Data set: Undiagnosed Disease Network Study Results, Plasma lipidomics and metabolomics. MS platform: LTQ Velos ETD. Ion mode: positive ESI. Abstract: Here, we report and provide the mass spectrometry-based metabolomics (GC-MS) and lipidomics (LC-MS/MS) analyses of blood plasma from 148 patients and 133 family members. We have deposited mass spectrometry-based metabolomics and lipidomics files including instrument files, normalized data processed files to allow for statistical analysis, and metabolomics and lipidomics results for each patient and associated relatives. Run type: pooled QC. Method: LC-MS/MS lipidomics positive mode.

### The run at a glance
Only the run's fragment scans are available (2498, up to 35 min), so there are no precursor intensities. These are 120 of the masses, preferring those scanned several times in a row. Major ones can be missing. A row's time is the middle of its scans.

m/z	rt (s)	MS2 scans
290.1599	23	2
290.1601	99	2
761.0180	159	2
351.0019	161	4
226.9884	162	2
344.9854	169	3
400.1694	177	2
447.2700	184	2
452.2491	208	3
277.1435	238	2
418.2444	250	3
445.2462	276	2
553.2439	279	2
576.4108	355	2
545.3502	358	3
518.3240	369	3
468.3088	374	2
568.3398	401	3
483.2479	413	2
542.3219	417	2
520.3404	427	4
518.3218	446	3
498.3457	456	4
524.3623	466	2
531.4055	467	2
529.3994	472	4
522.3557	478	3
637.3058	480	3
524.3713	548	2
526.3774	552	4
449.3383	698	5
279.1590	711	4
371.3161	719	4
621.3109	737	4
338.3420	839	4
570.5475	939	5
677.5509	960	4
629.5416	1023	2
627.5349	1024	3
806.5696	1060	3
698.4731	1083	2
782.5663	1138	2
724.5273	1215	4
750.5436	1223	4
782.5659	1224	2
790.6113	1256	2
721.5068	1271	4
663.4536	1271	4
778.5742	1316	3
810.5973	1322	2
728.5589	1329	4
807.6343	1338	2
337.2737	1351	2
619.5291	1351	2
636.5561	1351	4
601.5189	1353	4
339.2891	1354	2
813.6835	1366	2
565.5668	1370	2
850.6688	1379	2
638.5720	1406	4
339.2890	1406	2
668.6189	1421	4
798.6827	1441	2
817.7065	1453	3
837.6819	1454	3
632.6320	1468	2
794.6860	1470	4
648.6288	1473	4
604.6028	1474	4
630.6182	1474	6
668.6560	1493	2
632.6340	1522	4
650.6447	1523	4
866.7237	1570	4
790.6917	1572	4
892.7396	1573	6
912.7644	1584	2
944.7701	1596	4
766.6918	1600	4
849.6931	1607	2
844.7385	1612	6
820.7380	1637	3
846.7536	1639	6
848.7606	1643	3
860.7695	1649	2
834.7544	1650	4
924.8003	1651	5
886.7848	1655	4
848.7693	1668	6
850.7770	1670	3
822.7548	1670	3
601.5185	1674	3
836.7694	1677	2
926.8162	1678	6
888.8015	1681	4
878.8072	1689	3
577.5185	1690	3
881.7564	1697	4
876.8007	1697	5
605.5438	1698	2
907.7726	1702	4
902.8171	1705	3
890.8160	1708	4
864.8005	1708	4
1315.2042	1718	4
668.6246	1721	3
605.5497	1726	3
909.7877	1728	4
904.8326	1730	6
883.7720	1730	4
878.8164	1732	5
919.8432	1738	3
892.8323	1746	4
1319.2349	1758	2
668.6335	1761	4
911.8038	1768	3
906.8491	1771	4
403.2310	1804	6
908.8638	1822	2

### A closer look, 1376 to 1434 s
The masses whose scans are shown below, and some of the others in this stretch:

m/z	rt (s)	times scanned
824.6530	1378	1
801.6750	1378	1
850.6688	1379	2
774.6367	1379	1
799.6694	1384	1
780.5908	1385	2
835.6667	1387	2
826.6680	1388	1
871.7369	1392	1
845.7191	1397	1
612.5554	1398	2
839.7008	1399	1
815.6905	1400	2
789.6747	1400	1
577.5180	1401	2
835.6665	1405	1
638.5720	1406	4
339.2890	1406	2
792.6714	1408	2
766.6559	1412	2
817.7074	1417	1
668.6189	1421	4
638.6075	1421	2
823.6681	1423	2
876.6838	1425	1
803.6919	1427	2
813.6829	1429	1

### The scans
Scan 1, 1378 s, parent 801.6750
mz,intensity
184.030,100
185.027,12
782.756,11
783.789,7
Best ion formula, uncertain: C46H92N2O6P+. The selected precursor is its M+2 isotope peak.

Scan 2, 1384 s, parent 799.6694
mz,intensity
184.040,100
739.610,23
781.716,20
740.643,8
Probably SM 41:2;O2, C46H91N2O6P, as [M+H]+. This scan alone may not settle the call.

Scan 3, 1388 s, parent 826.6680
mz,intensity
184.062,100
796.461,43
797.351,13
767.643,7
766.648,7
Best ion formula, uncertain: C48H93NO7P+. This scan alone may not settle the call. Much of the strong signal is not assigned to this ion.

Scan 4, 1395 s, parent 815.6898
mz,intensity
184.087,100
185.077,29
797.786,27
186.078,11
Best ion formula, uncertain: C47H94N2O6P+. The selected precursor is its M+2 isotope peak.

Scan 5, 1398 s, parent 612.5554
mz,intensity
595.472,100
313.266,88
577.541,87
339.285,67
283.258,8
Ion formula C37H74NO5+; adduct and structure open. This scan alone may not settle the call. Much of the strong signal is not assigned to this ion.

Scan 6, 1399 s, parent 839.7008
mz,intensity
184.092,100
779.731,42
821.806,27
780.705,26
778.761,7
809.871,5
Ion formula C49H96N2O6P+; adduct and structure open. This scan alone may not settle the call. Much of the strong signal is not assigned to this ion.

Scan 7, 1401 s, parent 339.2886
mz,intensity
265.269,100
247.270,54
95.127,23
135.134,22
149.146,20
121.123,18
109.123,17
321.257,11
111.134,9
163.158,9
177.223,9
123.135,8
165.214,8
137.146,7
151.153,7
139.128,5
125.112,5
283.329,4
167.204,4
Best ion formula, uncertain: C21H39O3+. This scan alone may not settle the call.

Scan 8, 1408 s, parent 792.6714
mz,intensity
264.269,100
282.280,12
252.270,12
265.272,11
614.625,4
Probably HexCer 42:2;O2, C48H91NO8, as [M+H-H2O]+.

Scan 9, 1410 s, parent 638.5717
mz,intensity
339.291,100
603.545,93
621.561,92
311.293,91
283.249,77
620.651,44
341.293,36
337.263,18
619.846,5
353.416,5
Ion formula C39H76NO5+; adduct and structure open.

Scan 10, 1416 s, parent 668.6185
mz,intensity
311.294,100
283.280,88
Best ion formula, uncertain: C41H82NO5+. This scan alone may not settle the call.

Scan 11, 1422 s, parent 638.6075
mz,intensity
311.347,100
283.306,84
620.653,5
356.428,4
Best ion formula, uncertain: C40H80NO4+. Much of the strong signal is not assigned to this ion.

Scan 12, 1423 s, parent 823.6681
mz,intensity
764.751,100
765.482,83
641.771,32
Ion formula C46H93N2NaO6P+; adduct and structure open. This scan alone may not settle the call. Much of the strong signal is not assigned to this ion.

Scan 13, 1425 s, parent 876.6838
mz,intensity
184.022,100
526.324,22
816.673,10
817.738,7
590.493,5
Best ion formula, uncertain: C52H95NO7P+. This scan alone may not settle the call.

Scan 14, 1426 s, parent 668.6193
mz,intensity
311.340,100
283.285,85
Best ion formula, uncertain: C41H82NO5+. This scan alone may not settle the call.

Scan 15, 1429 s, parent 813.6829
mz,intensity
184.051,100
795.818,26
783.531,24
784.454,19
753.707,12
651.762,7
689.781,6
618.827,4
Probably SM 42:2;O2, C47H93N2O6P, as [M+H]+. This scan alone may not settle the call.

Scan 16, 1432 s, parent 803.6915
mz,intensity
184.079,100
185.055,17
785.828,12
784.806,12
Best ion formula, uncertain: C46H94N2O6P+. The selected precursor is its M+2 isotope peak.

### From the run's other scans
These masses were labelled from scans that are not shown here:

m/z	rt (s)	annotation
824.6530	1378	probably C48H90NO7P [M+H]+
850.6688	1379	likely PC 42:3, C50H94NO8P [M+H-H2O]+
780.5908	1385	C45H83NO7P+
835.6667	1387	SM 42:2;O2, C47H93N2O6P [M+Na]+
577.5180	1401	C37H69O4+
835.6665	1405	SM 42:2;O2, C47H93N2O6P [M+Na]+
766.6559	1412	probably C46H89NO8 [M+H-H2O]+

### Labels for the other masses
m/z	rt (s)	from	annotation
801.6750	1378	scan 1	perhaps an isotope peak of C46H92N2O6P+
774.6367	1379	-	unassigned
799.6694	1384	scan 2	likely SM 41:2;O2, C46H91N2O6P [M+H]+
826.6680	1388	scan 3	tentatively C48H93NO7P+ (the spectrum may be mixed)
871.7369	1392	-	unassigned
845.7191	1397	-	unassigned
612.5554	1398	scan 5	probably C37H74NO5+ (the spectrum may be mixed)
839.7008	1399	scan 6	probably C49H96N2O6P+ (the spectrum may be mixed)
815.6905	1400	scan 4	perhaps an isotope peak of C47H94N2O6P+
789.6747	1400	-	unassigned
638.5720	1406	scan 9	probably C39H76NO5+
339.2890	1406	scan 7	tentatively C21H39O3+
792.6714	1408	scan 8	likely HexCer 42:2;O2, C48H91NO8 [M+H-H2O]+
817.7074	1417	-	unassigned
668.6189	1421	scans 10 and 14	tentatively C41H82NO5+
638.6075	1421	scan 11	tentatively C40H80NO4+ (the spectrum may be mixed)
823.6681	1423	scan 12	probably C46H93N2NaO6P+ (the spectrum may be mixed)
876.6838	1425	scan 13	tentatively C52H95NO7P+
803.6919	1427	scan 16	perhaps an isotope peak of C46H94N2O6P+
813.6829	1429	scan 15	likely SM 42:2;O2, C47H93N2O6P [M+H]+